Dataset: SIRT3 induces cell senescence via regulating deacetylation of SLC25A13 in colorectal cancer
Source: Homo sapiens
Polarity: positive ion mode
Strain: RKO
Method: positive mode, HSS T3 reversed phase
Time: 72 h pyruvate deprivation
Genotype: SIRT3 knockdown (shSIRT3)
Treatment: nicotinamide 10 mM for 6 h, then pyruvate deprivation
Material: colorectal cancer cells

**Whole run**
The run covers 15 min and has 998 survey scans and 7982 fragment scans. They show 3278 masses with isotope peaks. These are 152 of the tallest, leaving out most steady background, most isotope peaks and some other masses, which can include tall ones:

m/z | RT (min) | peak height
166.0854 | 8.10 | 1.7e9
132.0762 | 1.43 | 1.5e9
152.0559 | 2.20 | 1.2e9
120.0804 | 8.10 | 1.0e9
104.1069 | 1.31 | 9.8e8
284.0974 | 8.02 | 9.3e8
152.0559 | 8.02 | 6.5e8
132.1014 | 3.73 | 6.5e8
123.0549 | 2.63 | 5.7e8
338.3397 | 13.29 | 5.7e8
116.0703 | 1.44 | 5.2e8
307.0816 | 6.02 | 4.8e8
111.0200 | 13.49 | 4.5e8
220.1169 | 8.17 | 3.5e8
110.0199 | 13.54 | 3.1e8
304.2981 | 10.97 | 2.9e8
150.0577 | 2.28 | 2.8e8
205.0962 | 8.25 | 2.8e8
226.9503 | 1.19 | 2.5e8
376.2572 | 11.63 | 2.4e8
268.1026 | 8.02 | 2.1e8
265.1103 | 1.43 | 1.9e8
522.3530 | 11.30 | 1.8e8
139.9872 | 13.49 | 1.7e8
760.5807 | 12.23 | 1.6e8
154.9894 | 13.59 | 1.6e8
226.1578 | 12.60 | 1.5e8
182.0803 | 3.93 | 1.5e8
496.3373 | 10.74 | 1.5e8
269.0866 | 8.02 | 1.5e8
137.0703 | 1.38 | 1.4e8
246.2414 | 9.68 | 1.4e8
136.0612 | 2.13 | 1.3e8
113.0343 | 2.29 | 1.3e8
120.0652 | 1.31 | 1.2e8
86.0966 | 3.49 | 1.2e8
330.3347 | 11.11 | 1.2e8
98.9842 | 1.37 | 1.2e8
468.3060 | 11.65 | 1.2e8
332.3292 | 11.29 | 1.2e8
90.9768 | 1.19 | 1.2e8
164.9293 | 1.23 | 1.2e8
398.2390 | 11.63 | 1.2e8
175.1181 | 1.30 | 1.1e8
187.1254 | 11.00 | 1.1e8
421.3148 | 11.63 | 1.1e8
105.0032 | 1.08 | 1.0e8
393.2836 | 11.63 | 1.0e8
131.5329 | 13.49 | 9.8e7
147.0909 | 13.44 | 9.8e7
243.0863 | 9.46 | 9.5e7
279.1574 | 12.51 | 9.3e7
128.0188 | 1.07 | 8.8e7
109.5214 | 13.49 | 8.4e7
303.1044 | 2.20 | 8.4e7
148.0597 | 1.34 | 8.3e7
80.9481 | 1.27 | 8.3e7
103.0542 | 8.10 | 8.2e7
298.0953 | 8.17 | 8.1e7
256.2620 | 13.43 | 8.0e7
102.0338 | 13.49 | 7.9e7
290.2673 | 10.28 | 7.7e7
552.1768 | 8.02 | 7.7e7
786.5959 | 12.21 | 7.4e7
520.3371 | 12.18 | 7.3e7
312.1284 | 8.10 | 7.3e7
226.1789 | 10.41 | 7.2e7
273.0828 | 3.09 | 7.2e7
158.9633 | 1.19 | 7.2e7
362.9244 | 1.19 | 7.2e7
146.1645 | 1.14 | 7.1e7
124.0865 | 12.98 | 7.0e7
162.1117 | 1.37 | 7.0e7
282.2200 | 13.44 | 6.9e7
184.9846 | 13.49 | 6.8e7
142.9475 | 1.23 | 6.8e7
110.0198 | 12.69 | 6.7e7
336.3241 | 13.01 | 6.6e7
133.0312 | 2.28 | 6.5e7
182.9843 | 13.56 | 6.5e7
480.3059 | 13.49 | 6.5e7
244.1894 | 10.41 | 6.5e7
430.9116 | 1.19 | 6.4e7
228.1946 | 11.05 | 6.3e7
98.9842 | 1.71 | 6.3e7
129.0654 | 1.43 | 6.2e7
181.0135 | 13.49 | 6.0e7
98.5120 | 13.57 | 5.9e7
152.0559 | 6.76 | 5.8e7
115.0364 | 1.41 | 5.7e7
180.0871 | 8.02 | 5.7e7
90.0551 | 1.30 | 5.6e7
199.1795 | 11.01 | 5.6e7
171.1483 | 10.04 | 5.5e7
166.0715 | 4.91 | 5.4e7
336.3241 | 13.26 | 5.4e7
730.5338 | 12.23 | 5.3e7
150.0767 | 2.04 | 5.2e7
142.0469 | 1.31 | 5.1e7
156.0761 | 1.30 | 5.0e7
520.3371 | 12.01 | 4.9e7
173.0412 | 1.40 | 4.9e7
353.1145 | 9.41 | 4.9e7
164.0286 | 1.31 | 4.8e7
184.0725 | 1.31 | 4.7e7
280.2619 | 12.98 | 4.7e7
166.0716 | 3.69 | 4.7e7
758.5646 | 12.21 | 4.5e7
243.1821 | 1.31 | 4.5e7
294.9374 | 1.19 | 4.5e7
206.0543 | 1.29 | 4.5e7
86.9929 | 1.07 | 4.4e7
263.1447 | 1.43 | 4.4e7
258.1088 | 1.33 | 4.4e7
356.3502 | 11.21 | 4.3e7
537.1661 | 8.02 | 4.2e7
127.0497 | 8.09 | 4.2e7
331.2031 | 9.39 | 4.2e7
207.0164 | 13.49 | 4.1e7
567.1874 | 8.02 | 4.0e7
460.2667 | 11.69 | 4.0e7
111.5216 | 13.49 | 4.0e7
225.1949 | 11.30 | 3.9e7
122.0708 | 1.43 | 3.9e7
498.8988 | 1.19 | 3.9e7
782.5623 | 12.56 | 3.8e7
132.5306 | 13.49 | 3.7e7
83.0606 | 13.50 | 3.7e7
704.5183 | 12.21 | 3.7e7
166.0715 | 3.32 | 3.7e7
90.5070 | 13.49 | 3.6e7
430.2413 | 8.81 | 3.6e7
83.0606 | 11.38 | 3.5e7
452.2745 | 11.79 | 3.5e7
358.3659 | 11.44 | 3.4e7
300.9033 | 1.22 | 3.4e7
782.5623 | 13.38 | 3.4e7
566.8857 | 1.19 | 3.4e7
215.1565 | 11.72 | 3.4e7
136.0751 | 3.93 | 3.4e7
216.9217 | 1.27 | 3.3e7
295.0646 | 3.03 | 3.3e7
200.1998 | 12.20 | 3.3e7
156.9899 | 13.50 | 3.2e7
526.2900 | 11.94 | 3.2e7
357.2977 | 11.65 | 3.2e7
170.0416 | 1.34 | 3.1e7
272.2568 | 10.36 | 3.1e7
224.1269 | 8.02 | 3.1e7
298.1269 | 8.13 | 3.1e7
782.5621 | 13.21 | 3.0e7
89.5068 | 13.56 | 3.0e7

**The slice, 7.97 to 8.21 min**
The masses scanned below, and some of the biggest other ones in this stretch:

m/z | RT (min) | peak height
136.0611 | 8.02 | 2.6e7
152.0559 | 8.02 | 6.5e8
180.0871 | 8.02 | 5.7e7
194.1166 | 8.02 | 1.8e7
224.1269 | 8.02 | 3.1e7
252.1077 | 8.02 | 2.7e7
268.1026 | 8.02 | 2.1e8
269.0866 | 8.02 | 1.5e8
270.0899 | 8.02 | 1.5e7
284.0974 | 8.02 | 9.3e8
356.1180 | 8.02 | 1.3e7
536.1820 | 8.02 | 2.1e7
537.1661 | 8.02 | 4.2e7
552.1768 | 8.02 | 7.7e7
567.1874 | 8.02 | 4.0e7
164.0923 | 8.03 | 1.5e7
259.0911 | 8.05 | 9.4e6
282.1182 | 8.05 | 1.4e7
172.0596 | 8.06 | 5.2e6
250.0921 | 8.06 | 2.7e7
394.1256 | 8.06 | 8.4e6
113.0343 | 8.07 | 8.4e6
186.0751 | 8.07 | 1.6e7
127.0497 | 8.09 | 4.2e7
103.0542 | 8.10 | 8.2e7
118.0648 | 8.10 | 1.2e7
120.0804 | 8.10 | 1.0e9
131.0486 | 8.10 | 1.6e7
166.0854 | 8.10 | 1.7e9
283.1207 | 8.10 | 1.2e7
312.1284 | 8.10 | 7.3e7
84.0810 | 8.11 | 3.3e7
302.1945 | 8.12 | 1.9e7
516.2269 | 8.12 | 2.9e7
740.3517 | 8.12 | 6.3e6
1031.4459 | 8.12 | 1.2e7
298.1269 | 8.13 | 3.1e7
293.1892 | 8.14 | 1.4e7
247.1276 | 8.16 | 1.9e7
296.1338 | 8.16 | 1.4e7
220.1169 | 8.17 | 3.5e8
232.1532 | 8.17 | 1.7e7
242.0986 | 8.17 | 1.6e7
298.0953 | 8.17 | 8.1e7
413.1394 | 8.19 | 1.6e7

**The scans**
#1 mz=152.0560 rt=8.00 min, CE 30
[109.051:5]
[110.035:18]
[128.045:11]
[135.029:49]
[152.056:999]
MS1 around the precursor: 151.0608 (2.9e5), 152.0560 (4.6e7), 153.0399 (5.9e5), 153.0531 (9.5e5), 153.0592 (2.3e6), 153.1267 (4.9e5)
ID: Ion formula C5H6N5O+; adduct and structure open. Possibly formed in the source.
Assigned peaks:
  109.051 C4H5N4+
  110.035 C4H4N3O+
  135.029 C5H3N4O+
  152.056 C5H6N5O+ precursor

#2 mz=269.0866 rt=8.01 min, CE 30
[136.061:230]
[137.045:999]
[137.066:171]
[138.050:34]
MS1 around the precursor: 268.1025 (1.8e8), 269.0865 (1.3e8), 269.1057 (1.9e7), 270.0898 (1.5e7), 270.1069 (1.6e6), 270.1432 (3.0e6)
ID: Likely Inosine, O=c1nc[nH]c2c1ncn2C1OC(CO)C(O)C1O (C10H12N4O5, [M+H]+).
Candidates for C10H12N4O5 [M+H]+, with the chance of each:
  Inosine, O=c1nc[nH]c2c1ncn2C1OC(CO)C(O)C1O, p=0.90
  none of these, p=0.10
Assigned peaks:
  137.045 C5H5N4O+ (*n1cnc2c(=O)nc[nH]c21)

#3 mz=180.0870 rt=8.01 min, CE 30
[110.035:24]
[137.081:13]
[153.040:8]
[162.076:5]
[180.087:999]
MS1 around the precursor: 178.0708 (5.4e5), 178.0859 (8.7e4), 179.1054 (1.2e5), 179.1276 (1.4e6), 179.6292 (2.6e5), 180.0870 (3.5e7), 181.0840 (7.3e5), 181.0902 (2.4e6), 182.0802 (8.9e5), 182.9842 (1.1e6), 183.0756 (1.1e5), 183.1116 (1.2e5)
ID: Likely formula C7H9N5O ([M+H]+, ion C7H10N5O+).
Candidates for C7H9N5O [M+H]+, with the chance of each:
  CN(C)c1nc2nc[nH]c2c(=O)[nH]1, p=0.34
  N2-Ethyl-guanine, CCNc1nc2nc[nH]c2c(=O)[nH]1, p=0.09
  none of these, p=0.57
Assigned peaks:
  110.035 C4H4N3O+
  137.081 C6H9N4+
  162.076 C7H8N5+
  180.087 C7H10N5O+ precursor

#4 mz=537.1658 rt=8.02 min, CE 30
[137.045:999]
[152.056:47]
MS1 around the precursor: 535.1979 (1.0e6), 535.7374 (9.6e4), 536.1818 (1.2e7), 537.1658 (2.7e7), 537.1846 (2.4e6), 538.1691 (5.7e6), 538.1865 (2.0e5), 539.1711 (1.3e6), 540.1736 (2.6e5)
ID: Elutes with scan 2, and the two masses fit one molecule, C10H12N4O5, as [M+H]+ there and [2M+H]+ here. So this ion is probably C20H25N8O10+.

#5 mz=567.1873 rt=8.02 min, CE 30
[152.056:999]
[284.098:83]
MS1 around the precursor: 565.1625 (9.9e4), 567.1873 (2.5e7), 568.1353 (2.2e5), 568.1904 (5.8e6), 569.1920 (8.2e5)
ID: Ion formula C20H27N10O10+; adduct and structure open.
Candidates for C10H13N5O5 [2M+H]+, with the chance of each:
  Guanosine, Nc1nc2c(ncn2C2OC(CO)C(O)C2O)c(=O)[nH]1, p=0.26
  Crotonoside, Nc1nc(O)nc2c1ncn2C1OC(CO)C(O)C1O, p=0.05
  9-pentofuranosyl-9H-purin-6-amine 1-oxide, N=c1c2ncn(C3OC(CO)C(O)C3O)c2ncn1O, p=0.04
  none of these, p=0.65

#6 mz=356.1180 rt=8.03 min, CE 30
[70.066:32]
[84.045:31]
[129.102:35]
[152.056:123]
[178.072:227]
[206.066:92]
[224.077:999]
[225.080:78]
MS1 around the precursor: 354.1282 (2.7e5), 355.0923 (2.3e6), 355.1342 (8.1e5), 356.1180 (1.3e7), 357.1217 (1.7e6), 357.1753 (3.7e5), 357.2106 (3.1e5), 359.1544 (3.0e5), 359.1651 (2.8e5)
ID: Likely formula C13H17N5O7 ([M+H]+, ion C13H18N5O7+).
Candidates for C13H17N5O7 [M+H]+, with the chance of each:
  CC(Nc1nc(O)c2ncn(C3OC(CO)C(O)C3O)c2n1)C(=O)O, p=0.39
  CC(C(=O)O)C12N=CN(C3OC(CO)C(O)C3O)C1=NC(=N)NC2=O, p=0.04
  none of these, p=0.57

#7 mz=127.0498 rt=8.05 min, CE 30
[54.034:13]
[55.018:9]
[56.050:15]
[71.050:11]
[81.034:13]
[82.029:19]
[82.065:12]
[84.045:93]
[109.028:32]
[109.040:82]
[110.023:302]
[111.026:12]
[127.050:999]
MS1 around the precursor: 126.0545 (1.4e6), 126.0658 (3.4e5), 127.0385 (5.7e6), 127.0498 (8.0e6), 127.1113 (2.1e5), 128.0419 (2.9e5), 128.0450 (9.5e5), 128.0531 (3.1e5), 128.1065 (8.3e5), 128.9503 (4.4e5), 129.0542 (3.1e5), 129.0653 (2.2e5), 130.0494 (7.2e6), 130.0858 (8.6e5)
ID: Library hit: Thymine; C5H6N2O2; [M+H]+; Cc1cnc(O)nc1O.
Assigned peaks:
  54.034 C3H4N+
  56.050 C3H6N+
  82.029 C4H4NO+
  84.045 C4H6NO+
  109.040 C5H5N2O+
  110.023 C5H4NO2+
  127.050 C5H7N2O2+ precursor

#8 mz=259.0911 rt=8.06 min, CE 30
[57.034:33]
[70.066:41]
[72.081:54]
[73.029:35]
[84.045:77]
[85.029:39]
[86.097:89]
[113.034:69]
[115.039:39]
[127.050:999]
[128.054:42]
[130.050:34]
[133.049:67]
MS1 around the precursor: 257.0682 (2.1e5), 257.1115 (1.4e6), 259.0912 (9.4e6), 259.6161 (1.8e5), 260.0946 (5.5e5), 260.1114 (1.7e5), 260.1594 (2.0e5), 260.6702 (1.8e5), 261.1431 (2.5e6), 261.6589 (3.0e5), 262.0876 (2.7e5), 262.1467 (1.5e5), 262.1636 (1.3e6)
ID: [M+H]+ of C10H14N2O6. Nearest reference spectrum 5-Methyluridine, Cc1cn(C2OC(CO)C(O)C2O)c(=O)[nH]c1=O; the fit is partial, so an isomer is as likely.
Assigned peaks:
  57.034 C3H5O+
  73.029 C3H5O2+
  84.045 C4H6NO+
  85.029 C4H5O2+
  115.039 C5H7O3+
  127.050 C5H7N2O2+
  133.049 C5H9O4+

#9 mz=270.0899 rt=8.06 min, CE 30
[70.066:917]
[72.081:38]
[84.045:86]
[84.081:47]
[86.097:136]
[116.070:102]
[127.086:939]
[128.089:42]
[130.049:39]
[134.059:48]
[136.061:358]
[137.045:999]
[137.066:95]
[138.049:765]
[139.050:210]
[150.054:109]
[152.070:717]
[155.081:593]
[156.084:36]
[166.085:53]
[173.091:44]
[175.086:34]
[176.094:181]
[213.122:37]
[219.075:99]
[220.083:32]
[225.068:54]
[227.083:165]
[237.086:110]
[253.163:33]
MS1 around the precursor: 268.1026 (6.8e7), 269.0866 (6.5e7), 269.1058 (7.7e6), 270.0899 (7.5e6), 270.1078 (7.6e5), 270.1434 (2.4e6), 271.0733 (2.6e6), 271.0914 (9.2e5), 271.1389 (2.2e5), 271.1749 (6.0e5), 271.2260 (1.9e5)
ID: Likely Inosine, O=c1nc[nH]c2c1ncn2C1OC(CO)C(O)C1O (C10H12N4O5, [M+H]+). The selected precursor is its M+1 isotope peak.

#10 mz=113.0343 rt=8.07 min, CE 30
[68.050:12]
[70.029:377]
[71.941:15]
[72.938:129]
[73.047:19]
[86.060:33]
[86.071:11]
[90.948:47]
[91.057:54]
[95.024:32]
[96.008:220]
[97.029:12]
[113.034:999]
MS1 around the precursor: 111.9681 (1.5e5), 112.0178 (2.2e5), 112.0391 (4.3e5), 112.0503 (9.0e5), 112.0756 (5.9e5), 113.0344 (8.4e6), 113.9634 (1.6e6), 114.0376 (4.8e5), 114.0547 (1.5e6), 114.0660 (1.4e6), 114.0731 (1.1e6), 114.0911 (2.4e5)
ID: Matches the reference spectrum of Uracil. Formula C4H4N2O2, ion [M+H]+, structure O=c1cc[nH]c(=O)[nH]1. Stereochemistry is not determined.
Assigned peaks:
  70.029 C3H4NO+
  95.024 C4H3N2O+
  96.008 C4H2NO2+
  113.034 C4H5N2O2+ precursor

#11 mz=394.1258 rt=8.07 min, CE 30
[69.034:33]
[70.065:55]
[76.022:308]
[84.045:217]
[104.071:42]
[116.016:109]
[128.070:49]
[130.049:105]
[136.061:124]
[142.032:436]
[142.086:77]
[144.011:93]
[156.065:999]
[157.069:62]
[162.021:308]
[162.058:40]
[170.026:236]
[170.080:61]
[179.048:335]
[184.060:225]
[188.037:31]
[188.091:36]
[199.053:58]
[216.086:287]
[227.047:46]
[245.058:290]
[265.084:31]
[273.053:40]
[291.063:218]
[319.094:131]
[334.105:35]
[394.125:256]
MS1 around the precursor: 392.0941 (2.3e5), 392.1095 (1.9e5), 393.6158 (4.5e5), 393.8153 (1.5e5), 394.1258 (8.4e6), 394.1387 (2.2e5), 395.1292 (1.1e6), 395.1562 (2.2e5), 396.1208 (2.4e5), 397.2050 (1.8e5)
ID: Level 3: related to the [M+H]+ ion of a known compound, CC(NC(CCC(=O)NC(CS)C(=O)NCC(=O)O)C(=O)O)C(=O)O, with +CH2 (+14.0157 Da). Formula C14H23N3O8S, [M+H]+. Most simply one more CH2 (methylated form or homolog), position undetermined. The link is tentative.
Assigned peaks:
  76.022 C2H6NS+
  84.045 C4H6NO+
  116.016 C4H6NOS+
  128.070 C6H10NO2+
  130.049 C5H8NO3+
  142.032 C6H8NOS+
  142.086 C7H12NO2+
  144.011 C5H6NO2S+
  156.065 C7H10NO3+
  162.021 C5H8NO3S+
  170.026 C7H8NO2S+
  170.080 C8H12NO3+
  184.060 C8H10NO4+
  199.053 C8H11N2O2S+
  216.086 C9H14NO5+
  245.058 C9H13N2O4S+
  273.053 C10H13N2O5S+
  291.063 C10H15N2O6S+
  319.094 C12H19N2O6S+
  394.125 C14H24N3O8S+ precursor

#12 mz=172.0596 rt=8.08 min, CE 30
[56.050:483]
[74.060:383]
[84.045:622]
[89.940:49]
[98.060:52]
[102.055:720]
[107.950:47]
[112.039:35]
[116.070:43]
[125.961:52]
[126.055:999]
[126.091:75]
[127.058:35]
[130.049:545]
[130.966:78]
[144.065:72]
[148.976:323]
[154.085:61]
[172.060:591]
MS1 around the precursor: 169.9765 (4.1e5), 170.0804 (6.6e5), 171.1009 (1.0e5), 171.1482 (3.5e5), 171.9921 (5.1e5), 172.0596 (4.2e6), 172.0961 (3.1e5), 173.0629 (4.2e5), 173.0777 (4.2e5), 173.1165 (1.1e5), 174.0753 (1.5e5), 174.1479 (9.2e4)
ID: Ion formula C7H10NO4+; adduct and structure open.
Candidates, with the chance of each:
  CC(=O)C(=O)NC(C(=O)O)C(C)O as [M+H-H2O]+ (in silico), p=0.09
  2-oxo-N-[(3S)-2-oxooxolan-3-yl]propanamide, CC(=O)C(=O)NC1CCOC1=O as [M+H]+, p=0.07
  3-hydroxy-2-(prop-2-ynoylamino)butanoic acid, C#CC(=O)NC(C(=O)O)C(C)O as [M+H]+, p=0.03
  none of these, p=0.81
Assigned peaks:
  56.050 C3H6N+
  74.060 C3H8NO+
  84.045 C4H6NO+
  98.060 C5H8NO+
  102.055 C4H8NO2+
  116.070 C5H10NO2+
  126.055 C6H8NO2+
  130.049 C5H8NO3+
  144.065 C6H10NO3+
  172.060 C7H10NO4+ precursor

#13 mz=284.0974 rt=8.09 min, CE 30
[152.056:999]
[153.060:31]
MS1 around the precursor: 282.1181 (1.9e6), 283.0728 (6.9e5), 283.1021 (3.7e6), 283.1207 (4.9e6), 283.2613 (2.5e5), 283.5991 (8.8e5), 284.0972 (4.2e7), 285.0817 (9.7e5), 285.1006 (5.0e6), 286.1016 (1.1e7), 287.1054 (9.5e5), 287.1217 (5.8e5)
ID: [M+H]+ of C10H13N5O5; probably Guanosine, Nc1nc2c(ncn2C2OC(CO)C(O)C2O)c(=O)[nH]1 or a near isomer.
Assigned peaks:
  152.056 C5H6N5O+

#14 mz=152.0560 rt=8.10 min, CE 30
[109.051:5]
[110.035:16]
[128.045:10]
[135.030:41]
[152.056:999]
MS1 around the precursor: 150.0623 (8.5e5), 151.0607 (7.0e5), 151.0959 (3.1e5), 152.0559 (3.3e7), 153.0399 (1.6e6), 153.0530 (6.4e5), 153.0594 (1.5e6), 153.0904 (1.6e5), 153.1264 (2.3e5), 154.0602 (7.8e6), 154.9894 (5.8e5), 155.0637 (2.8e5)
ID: Comes out with scan 13, which has this ion among its fragments, so it may be a piece broken off in the ion source. From this scan alone: Ion formula C5H6N5O+; adduct and structure open. Class: Imidazopyrimidines.
Assigned peaks:
  109.051 C4H5N4+
  110.035 C4H4N3O+
  135.030 C5H3N4O+
  152.056 C5H6N5O+ precursor

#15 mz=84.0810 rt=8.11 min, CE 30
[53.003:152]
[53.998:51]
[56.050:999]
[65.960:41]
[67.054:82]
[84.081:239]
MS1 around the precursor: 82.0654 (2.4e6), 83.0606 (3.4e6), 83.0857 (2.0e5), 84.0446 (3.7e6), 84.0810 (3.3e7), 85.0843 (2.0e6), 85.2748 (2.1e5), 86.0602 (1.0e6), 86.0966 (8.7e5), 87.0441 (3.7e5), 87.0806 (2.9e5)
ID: Ion formula C5H10N+; adduct and structure open.
Candidates for C5H9N [M+H]+, with the chance of each:
  Pentanenitrile, CCCCC#N, p=0.31
  2-methyl-3-methylideneazetidine, C=C1CNC1C, p=0.04
  none of these, p=0.65
Assigned peaks:
  56.050 C3H6N+
  67.054 C5H7+
  84.081 C5H10N+ precursor

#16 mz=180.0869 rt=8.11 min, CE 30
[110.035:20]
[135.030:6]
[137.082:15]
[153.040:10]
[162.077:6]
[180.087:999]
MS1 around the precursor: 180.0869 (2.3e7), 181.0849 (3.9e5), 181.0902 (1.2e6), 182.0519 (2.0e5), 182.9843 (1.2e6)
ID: Likely formula C7H9N5O ([M+H]+, ion C7H10N5O+). Class: Imidazopyrimidines.
Candidates for C7H9N5O [M+H]+, with the chance of each:
  CN(C)c1nc2nc[nH]c2c(=O)[nH]1, p=0.21
  N2-Ethyl-guanine, CCNc1nc2nc[nH]c2c(=O)[nH]1, p=0.06
  none of these, p=0.73
Assigned peaks:
  110.035 C4H4N3O+
  135.030 C5H3N4O+
  137.082 C6H9N4+
  162.077 C7H8N5+
  180.087 C7H10N5O+ precursor

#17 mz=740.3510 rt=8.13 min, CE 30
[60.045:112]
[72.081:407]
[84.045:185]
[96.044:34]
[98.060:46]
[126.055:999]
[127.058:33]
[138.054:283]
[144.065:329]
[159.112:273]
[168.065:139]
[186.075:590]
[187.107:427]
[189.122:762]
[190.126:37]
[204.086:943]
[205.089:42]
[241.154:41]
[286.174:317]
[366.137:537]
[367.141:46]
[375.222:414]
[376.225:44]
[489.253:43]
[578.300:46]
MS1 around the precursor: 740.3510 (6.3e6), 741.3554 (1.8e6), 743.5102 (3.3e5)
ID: Small ions: 144.065 C6H10NO3+, 126.055 C6H8NO2+, 84.045 C4H6NO+, 72.081 C4H10N+, 60.045 C2H6NO+. No confident formula. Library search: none.

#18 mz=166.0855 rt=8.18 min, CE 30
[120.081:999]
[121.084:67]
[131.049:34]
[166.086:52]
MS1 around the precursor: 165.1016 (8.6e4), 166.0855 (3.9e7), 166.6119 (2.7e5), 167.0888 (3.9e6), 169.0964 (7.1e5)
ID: Putatively Phenylalanine (C9H11NO2, [M+H]+): OC(=O)C(N)Cc1ccccc1.
Assigned peaks:
  120.081 C8H10N+
  131.049 C9H7O+
  166.086 C9H12NO2+ precursor

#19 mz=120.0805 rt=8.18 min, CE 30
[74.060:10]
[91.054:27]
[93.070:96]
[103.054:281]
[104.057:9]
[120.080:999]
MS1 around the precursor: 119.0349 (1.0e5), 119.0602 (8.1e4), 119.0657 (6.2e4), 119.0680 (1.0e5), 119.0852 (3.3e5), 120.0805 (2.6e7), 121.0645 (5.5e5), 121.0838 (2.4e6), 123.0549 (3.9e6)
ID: Comes out with scan 18, which has this ion among its fragments, so it may be a piece formed before the scan. From this scan alone: Ion formula C8H10N+; adduct and structure open. Possibly formed in the source.
Assigned peaks:
  91.054 C7H7+
  93.070 C7H9+
  103.054 C8H7+
  120.080 C8H10N+ precursor

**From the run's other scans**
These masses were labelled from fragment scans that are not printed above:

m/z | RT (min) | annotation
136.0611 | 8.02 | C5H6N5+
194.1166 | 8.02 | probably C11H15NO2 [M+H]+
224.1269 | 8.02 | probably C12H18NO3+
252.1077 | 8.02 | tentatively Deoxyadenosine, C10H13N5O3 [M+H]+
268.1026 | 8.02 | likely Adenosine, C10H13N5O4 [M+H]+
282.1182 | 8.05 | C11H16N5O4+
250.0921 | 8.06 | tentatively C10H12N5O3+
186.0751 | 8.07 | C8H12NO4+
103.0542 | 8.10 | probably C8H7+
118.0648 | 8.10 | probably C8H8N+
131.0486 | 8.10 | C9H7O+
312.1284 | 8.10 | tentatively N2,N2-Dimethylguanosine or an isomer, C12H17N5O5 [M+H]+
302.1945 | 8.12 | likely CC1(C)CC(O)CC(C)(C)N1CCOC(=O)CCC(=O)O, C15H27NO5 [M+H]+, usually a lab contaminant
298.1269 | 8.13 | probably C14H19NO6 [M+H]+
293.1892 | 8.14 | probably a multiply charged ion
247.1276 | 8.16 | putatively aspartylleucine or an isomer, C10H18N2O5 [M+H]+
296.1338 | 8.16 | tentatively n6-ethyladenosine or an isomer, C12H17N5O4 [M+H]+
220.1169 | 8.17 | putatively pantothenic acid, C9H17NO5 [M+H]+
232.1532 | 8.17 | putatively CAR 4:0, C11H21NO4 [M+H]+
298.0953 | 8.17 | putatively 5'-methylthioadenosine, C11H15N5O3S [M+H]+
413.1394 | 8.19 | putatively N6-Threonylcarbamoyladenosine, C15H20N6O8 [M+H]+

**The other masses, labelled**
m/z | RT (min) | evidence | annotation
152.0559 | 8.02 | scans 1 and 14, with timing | C5H6N5O+, probably an in-source fragment of the molecule that gives 284.0974 (likely Guanosine or an isomer)
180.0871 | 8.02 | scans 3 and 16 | probably C7H9N5O [M+H]+
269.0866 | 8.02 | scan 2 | likely Inosine, C10H12N4O5 [M+H]+
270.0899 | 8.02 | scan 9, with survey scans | probably an isotope peak of 269.0866
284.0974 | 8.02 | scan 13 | likely Guanosine or an isomer, C10H13N5O5 [M+H]+
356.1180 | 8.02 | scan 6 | probably C13H17N5O7 [M+H]+
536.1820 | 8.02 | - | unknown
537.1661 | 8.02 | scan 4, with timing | probably [2M+H]+ of the molecule that gives 269.0866 (likely Inosine)
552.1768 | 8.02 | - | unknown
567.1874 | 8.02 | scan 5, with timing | probably [2M+H]+ of the molecule that gives 284.0974 (likely Guanosine or an isomer)
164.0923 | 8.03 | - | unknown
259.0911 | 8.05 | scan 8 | tentatively 5-Methyluridine or an isomer, C10H14N2O6 [M+H]+
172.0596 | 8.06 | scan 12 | C7H10NO4+
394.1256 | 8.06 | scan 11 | probably C14H23N3O8S [M+H]+
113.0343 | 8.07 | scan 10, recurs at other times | putatively Uracil, C4H4N2O2 [M+H]+ (perhaps background, or a peak's tail)
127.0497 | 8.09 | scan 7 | putatively Thymine, C5H6N2O2 [M+H]+
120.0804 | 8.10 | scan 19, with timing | C8H10N+, probably an in-source fragment of the molecule that gives 166.0854 (putatively Phenylalanine)
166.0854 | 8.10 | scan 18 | putatively Phenylalanine, C9H11NO2 [M+H]+
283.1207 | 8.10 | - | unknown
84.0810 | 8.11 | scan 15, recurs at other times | C5H10N+ (perhaps background, or a peak's tail)
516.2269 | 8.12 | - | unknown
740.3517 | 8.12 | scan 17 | unknown
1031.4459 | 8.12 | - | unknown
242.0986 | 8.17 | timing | probably [M+Na]+ of the molecule that gives 220.1169 (putatively pantothenic acid)

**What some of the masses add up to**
- At 8.02 min, 3 masses probably come from one molecule, likely Guanosine or an isomer (C10H13N5O5): 284.0974 [M+H]+, 567.1874 [2M+H]+ and 152.0559 fragment.
- At 8.02 min, 2 masses probably come from one molecule, likely Inosine (C10H12N4O5): 269.0866 [M+H]+ and 537.1661 [2M+H]+.
- At 8.10 min, 2 masses probably come from one molecule, putatively Phenylalanine (C9H11NO2): 166.0854 [M+H]+ and 120.0804 fragment.
- At 8.17 min, 2 masses probably come from one molecule, putatively pantothenic acid (C9H17NO5): 220.1169 [M+H]+ and 242.0986 [M+Na]+.